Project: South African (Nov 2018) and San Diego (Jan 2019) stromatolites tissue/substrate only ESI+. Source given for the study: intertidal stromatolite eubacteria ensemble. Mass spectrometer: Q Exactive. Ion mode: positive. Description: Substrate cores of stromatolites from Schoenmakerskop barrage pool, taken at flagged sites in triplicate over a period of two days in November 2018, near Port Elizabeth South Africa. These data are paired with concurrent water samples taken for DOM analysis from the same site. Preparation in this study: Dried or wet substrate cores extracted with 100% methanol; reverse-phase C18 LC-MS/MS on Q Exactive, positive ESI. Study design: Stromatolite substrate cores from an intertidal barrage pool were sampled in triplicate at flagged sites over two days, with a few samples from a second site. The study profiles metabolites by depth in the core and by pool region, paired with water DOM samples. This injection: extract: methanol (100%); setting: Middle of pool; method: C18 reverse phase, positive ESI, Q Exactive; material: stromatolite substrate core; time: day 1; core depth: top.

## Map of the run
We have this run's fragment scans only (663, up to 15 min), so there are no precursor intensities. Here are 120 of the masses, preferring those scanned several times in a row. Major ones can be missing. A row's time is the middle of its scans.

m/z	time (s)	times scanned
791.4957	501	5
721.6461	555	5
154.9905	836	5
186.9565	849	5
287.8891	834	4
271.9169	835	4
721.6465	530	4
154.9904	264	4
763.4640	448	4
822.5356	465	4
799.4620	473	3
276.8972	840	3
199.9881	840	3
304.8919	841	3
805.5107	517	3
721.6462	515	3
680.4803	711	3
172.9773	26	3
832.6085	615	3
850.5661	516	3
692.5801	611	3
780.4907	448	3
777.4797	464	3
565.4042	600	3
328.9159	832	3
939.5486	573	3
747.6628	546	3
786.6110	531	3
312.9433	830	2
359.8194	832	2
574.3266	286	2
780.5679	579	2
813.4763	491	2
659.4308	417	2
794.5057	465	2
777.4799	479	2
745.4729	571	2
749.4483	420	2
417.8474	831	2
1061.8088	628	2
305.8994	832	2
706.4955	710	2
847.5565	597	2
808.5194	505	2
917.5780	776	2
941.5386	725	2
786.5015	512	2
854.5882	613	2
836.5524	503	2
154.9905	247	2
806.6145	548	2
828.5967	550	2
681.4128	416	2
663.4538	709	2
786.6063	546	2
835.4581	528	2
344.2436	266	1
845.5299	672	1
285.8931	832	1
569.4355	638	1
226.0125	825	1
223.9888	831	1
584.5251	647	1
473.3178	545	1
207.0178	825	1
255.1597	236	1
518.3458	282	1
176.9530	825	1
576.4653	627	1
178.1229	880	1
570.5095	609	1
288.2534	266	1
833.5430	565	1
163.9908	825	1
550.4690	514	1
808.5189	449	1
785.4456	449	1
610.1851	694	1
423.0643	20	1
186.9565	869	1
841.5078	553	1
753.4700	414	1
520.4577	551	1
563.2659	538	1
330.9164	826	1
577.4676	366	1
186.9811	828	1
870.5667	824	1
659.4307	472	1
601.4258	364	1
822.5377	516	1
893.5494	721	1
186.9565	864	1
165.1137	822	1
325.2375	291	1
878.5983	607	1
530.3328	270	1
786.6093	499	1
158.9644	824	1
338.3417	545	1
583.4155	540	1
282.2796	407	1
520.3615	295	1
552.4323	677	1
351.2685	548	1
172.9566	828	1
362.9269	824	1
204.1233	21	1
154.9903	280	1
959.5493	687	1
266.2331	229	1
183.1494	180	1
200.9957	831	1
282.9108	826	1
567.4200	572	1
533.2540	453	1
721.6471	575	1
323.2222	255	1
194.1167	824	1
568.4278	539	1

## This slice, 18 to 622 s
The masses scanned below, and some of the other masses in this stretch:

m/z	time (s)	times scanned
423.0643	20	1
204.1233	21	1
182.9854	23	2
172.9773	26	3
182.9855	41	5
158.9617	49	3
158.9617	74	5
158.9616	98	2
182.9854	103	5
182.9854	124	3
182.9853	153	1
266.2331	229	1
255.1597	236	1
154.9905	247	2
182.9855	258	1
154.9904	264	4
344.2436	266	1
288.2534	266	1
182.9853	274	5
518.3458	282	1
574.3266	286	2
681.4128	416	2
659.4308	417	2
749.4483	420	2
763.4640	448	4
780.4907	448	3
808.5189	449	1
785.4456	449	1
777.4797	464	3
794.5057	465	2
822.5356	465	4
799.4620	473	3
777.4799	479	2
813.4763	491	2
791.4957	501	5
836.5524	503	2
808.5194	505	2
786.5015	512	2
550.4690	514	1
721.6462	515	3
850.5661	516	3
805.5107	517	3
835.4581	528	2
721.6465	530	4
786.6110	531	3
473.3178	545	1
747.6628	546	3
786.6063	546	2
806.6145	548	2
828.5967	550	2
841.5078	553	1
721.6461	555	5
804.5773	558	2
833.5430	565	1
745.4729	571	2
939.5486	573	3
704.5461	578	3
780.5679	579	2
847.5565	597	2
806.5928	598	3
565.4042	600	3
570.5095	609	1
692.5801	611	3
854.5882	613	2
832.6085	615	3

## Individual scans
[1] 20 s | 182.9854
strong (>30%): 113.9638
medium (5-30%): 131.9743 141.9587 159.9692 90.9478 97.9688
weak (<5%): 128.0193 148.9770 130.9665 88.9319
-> Likely inorganic or metal-containing ion.

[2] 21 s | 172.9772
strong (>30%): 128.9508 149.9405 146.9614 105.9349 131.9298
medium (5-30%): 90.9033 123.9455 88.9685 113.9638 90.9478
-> Likely inorganic or metal-containing ion.

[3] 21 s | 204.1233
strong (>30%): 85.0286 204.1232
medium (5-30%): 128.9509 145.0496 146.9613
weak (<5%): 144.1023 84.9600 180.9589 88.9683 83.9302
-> Tentatively Acetylcarnitine, CC(=O)OC(CC(=O)O)C[N+](C)(C)C or a related isomer (C9H18NO4, [M]+). A better scan would help confirm this.
Peak formulas, by exact mass: 85.0286 C4H5O2+ | 145.0496 C6H9O4+ (loss of C3H9N) | 204.1232 C9H18NO4+ (precursor)
Candidates, with the chance of each: Acetylcarnitine, CC(=O)OC(CC(=O)O)C[N+](C)(C)C as [M+H]+ (0.14) | 4-acetyloxy-4-oxo-1-(trimethylazaniumyl)butan-2-olate, CC(=O)OC(=O)CC([O-])C[N+](C)(C)C as [M+H]+ (0.03) | other (0.83)

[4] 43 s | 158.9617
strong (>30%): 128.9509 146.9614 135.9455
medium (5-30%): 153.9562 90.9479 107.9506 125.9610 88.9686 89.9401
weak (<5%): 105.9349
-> Likely salt cluster ion.

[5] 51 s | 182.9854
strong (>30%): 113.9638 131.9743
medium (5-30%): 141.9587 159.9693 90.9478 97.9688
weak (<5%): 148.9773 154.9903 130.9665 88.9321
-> Likely inorganic or metal-containing ion.

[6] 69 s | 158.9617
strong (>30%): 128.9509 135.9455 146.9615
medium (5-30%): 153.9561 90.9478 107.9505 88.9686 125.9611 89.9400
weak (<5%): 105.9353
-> Likely salt cluster ion.

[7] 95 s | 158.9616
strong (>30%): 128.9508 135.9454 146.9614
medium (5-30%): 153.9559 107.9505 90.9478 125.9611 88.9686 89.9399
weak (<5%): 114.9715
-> Likely salt cluster ion.

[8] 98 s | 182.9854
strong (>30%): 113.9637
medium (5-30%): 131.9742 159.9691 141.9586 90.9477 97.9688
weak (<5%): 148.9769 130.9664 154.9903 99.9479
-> Likely inorganic or metal-containing ion.

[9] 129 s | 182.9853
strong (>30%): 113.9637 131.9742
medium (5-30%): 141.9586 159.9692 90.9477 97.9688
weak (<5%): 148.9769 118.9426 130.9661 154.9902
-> Likely inorganic or metal-containing ion.

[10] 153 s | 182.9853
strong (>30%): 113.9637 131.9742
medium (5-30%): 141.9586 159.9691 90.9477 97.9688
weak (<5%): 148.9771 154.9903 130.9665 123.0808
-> Likely inorganic or metal-containing ion.

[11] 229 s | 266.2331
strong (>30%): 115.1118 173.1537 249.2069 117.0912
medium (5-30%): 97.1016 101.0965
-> [M+NH4]+ of C13H28O4, probably Tri(propylene glycol) butyl ether, CCCCOCC(C)OCC(C)OCC(C)O. Class: Organooxygen compounds.
Peak formulas, by exact mass: 97.1016 C7H13+ | 101.0965 C6H13O+ | 115.1118 C7H15O+ (piece *C(C)COCCCC) | 117.0912 C6H13O2+ (piece *CC(C)OCC(C)O) | 173.1537 C10H21O2+ (piece *C(C)COC(C)COCCCC) | 249.2069 C13H29O4+ (loss of NH3)
Candidates for C13H28O4 [M+NH4]+, with the chance of each: Tri(propylene glycol) butyl ether, CCCCOCC(C)OCC(C)OCC(C)O (0.71) | 3-[3-(3-butoxypropoxy)propoxy]propan-1-ol, CCCCOCCCOCCCOCCCO (0.08) | other (0.21)

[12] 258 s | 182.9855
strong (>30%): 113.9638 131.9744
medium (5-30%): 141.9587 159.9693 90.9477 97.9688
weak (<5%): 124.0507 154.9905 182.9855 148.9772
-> Likely inorganic or metal-containing ion.

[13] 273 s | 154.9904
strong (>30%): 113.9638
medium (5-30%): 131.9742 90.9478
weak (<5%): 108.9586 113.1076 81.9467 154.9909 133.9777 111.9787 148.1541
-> Likely inorganic or metal-containing ion.

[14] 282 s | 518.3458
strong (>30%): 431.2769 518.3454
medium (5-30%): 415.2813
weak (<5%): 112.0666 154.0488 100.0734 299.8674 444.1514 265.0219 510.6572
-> Ion formula probably C28H49NNaO6+. A better scan would help confirm this.
Peak formulas, by exact mass: 415.2813 C24H40NaO4+ | 431.2769 C24H40NaO5+ (loss of C4H9NO) | 518.3454 C28H49NNaO6+ (precursor)

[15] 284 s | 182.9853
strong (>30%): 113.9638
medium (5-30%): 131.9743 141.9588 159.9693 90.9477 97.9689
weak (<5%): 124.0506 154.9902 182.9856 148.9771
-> Likely inorganic or metal-containing ion.

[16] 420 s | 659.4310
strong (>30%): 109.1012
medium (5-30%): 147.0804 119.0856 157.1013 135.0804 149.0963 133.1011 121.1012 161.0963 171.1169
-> Fucoxanthin, C42H58O6, [M+H]+, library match (level 2). SMILES CC(=O)OC1CC(C)(C)C(=C=CC(C)=CC=CC(C)=CC=CC=C(C)C=CC=C(C)C(=O)CC23OC2(C)CC(O)CC3(C)C)C(C)(O)C1. Compound class: Lipids and lipid-like molecules / Prenol lipids.
Peak formulas, by exact mass: 109.1012 C8H13+ | 119.0856 C9H11+ | 121.1012 C9H13+ | 133.1011 C10H13+ | 135.0804 C9H11O+ | 147.0804 C10H11O+ | 149.0963 C10H13O+ | 157.1013 C12H13+ | 161.0963 C11H13O+ | 171.1169 C13H15+

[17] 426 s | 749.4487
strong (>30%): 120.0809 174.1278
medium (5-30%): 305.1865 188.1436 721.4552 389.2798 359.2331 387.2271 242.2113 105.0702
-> C42H61N4O8+; most likely C42H60N4O8 as [M+H]+. No structure assigned. Class: Peptidomimetics.
Peak formulas, by exact mass: 105.0702 C8H9+ | 120.0809 C8H10N+ | 174.1278 C12H16N+ | 188.1436 C13H18N+ | 242.2113 C14H28NO2+ | 305.1865 C17H25N2O3+ | 359.2331 C21H31N2O3+ | 387.2271 C22H31N2O4+ | 389.2798 C23H37N2O3+ | 721.4552 C41H61N4O7+ (loss of CO)

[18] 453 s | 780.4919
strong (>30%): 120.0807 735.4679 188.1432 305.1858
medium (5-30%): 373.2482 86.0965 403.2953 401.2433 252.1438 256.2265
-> C43H66N5O8+; most likely C43H62N4O8 as [M+NH4]+. No structure assigned. Class: Peptidomimetics.
Peak formulas, by exact mass: 86.0965 C5H12N+ | 120.0807 C8H10N+ | 188.1432 C13H18N+ | 252.1438 C10H22NO6+ | 256.2265 C15H30NO2+ | 305.1858 C17H25N2O3+ | 373.2482 C22H33N2O3+ | 401.2433 C23H33N2O4+ | 403.2953 C24H39N2O3+ | 735.4679 C42H63N4O7+ (loss of CH3NO)

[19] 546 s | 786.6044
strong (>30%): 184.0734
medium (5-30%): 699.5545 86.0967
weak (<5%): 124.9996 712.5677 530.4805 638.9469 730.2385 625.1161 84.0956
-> PC 36:2, C44H84NO8P, [M+H]+; phosphatidylcholine by its class-specific fragments.
Peak formulas, by exact mass: 86.0967 C5H12N+ | 124.9996 C2H6O4P+ | 184.0734 C5H15NO4P+

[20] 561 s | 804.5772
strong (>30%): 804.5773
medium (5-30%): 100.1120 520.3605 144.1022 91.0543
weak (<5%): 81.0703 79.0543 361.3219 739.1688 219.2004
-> DGTS or DGTA betaine lipid; DGTS 40:10; C50H77NO7; [M+H]+.
Peak formulas, by exact mass: 79.0543 C6H7+ | 81.0703 C6H9+ | 91.0543 C7H7+ | 100.1120 C6H14N+ | 144.1022 C7H14NO2+ | 804.5773 C50H78NO7+ (precursor)

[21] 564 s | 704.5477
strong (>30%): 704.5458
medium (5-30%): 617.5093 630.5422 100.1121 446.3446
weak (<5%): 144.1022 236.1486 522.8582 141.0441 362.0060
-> Fragments are those of a DGTS or DGTA betaine lipid. Mass fits DGTS 32:4, C42H73NO7, as [M+H]+. Only the total of carbons and double bonds is known.
Peak formulas, by exact mass: 100.1121 C6H14N+ | 144.1022 C7H14NO2+ | 236.1486 C10H22NO5+ | 704.5458 C42H74NO7+ (precursor)

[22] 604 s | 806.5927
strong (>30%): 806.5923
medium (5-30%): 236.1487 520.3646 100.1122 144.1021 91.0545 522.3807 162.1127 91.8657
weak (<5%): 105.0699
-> Lipid: DGTS 40:9 (C50H79NO7, [M+H]+).
Peak formulas, by exact mass: 91.0545 C7H7+ | 100.1122 C6H14N+ | 105.0699 C8H9+ | 144.1021 C7H14NO2+ | 162.1127 C7H16NO3+ | 236.1487 C10H22NO5+ | 520.3646 C30H50NO6+ | 522.3807 C30H52NO6+ | 806.5923 C50H80NO7+ (precursor)

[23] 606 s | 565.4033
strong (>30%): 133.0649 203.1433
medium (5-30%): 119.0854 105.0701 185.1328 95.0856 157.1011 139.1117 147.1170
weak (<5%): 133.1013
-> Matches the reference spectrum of Canthaxanthin (Euglenanone). Formula C40H52O2, ion [M+H]+, structure CC(C=CC=C(C)C=CC1=C(C)C(=O)CCC1(C)C)=CC=CC=C(C)C=CC=C(C)C=CC1=C(C)C(=O)CCC1(C)C. (Lipids and lipid-like molecules > Prenol lipids).
Peak formulas, by exact mass: 95.0856 C7H11+ | 105.0701 C8H9+ | 119.0854 C9H11+ | 133.0649 C9H9O+ | 133.1013 C10H13+ | 139.1117 C9H15O+ (piece *C1=C(C)C(=O)CCC1(C)C) | 147.1170 C11H15+ | 157.1011 C12H13+ | 185.1328 C14H17+ | 203.1433 C14H19O+ (piece *C=C(C)C=CC1=C(C)C(=O)CCC1(C)C)

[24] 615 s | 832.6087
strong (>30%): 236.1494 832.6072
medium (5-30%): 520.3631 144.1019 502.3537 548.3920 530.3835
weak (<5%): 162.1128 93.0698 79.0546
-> DGTS 42:10, C52H81NO7, [M+H]+; DGTS or DGTA betaine lipid by its class-specific fragments. Only the total of carbons and double bonds is known.
Peak formulas, by exact mass: 144.1019 C7H14NO2+ | 236.1494 C10H22NO5+ | 502.3537 C30H48NO5+ | 520.3631 C30H50NO6+ | 530.3835 C32H52NO5+ | 832.6072 C52H82NO7+ (precursor)

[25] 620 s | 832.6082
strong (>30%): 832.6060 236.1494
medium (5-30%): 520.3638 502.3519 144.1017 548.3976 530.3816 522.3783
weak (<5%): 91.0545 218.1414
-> DGTS or DGTA betaine lipid; DGTS 42:10; C52H81NO7; [M+H]+.
Peak formulas, by exact mass: 91.0545 C7H7+ | 144.1017 C7H14NO2+ | 236.1494 C10H22NO5+ | 502.3519 C30H48NO5+ | 520.3638 C30H50NO6+ | 522.3783 C30H52NO6+ | 548.3976 C32H54NO6+ | 832.6060 C52H82NO7+ (precursor)

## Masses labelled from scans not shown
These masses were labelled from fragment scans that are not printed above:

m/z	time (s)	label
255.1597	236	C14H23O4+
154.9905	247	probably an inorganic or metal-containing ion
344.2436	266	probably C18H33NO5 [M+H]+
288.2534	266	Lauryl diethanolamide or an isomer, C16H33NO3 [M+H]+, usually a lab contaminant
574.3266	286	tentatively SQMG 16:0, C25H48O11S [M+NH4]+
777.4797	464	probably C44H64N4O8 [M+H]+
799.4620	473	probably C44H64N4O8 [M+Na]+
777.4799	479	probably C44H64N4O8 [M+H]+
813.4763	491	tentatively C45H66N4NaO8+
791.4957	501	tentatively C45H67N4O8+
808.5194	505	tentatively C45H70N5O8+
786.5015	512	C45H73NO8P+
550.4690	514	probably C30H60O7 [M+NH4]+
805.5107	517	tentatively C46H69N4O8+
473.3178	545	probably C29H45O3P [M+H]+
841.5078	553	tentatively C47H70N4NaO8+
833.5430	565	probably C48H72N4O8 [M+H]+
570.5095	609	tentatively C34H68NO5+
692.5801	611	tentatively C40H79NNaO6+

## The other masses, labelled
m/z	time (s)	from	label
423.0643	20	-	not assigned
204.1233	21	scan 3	tentatively Acetylcarnitine or an isomer, C9H18NO4 [M]+
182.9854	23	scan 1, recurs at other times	probably an inorganic or metal-containing ion (perhaps background, or a peak's tail)
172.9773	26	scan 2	probably an inorganic or metal-containing ion
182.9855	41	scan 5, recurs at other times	probably an inorganic or metal-containing ion (perhaps background, or a peak's tail)
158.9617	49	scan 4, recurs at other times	probably a salt cluster ion (perhaps background, or a peak's tail)
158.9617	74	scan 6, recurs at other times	probably a salt cluster ion (perhaps background, or a peak's tail)
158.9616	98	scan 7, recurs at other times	probably a salt cluster ion (perhaps background, or a peak's tail)
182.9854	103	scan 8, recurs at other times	probably an inorganic or metal-containing ion (perhaps background, or a peak's tail)
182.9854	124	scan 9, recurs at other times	probably an inorganic or metal-containing ion (perhaps background, or a peak's tail)
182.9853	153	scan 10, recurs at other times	probably an inorganic or metal-containing ion (perhaps background, or a peak's tail)
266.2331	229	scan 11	likely Tri(propylene glycol) butyl ether, C13H28O4 [M+NH4]+, usually a lab contaminant
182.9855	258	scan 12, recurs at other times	probably an inorganic or metal-containing ion (perhaps background, or a peak's tail)
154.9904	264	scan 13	probably an inorganic or metal-containing ion
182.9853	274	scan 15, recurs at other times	probably an inorganic or metal-containing ion (perhaps background, or a peak's tail)
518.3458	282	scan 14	tentatively C28H49NNaO6+
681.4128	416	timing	probably [M+Na]+ of the molecule that gives 659.4308 (putatively Fucoxanthin)
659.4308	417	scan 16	putatively Fucoxanthin, C42H58O6 [M+H]+
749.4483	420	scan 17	probably C42H60N4O8 [M+H]+
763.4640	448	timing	probably [M+H]+ of the molecule that gives 780.4907 (C43H62N4O8)
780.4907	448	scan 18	probably C43H62N4O8 [M+NH4]+
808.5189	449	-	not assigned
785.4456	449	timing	probably [M+Na]+ of the molecule that gives 780.4907 (C43H62N4O8)
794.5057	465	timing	probably [M+NH4]+ of the molecule that gives 777.4797 (C44H64N4O8)
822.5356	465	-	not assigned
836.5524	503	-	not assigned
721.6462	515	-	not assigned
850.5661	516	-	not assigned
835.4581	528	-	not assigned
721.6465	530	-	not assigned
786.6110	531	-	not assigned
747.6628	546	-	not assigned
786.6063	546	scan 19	PC 36:2, C44H84NO8P [M+H]+
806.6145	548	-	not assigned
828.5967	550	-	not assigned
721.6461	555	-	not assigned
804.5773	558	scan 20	DGTS 40:10, C50H77NO7 [M+H]+
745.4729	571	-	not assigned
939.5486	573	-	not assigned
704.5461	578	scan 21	DGTS 32:4, C42H73NO7 [M+H]+
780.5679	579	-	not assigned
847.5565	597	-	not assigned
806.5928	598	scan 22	DGTS 40:9, C50H79NO7 [M+H]+
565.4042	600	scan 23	putatively Canthaxanthin (Euglenanone), C40H52O2 [M+H]+
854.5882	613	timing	probably [M+Na]+ of the molecule that gives 832.6085 (DGTS 42:10)
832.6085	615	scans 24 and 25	DGTS 42:10, C52H81NO7 [M+H]+

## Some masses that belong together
- At 417 s, 2 masses probably come from one molecule, putatively Fucoxanthin (C42H58O6): 659.4308 [M+H]+ and 681.4128 [M+Na]+.
- At 448 s, 3 masses probably come from one molecule, C43H62N4O8: 780.4907 [M+NH4]+, 763.4640 [M+H]+ and 785.4456 [M+Na]+.
- At 464 s, 2 masses probably come from one molecule, C44H64N4O8: 777.4797 [M+H]+ and 794.5057 [M+NH4]+.
- At 615 s, 2 masses probably come from one molecule, DGTS 42:10 (C52H81NO7): 832.6085 [M+H]+ and 854.5882 [M+Na]+.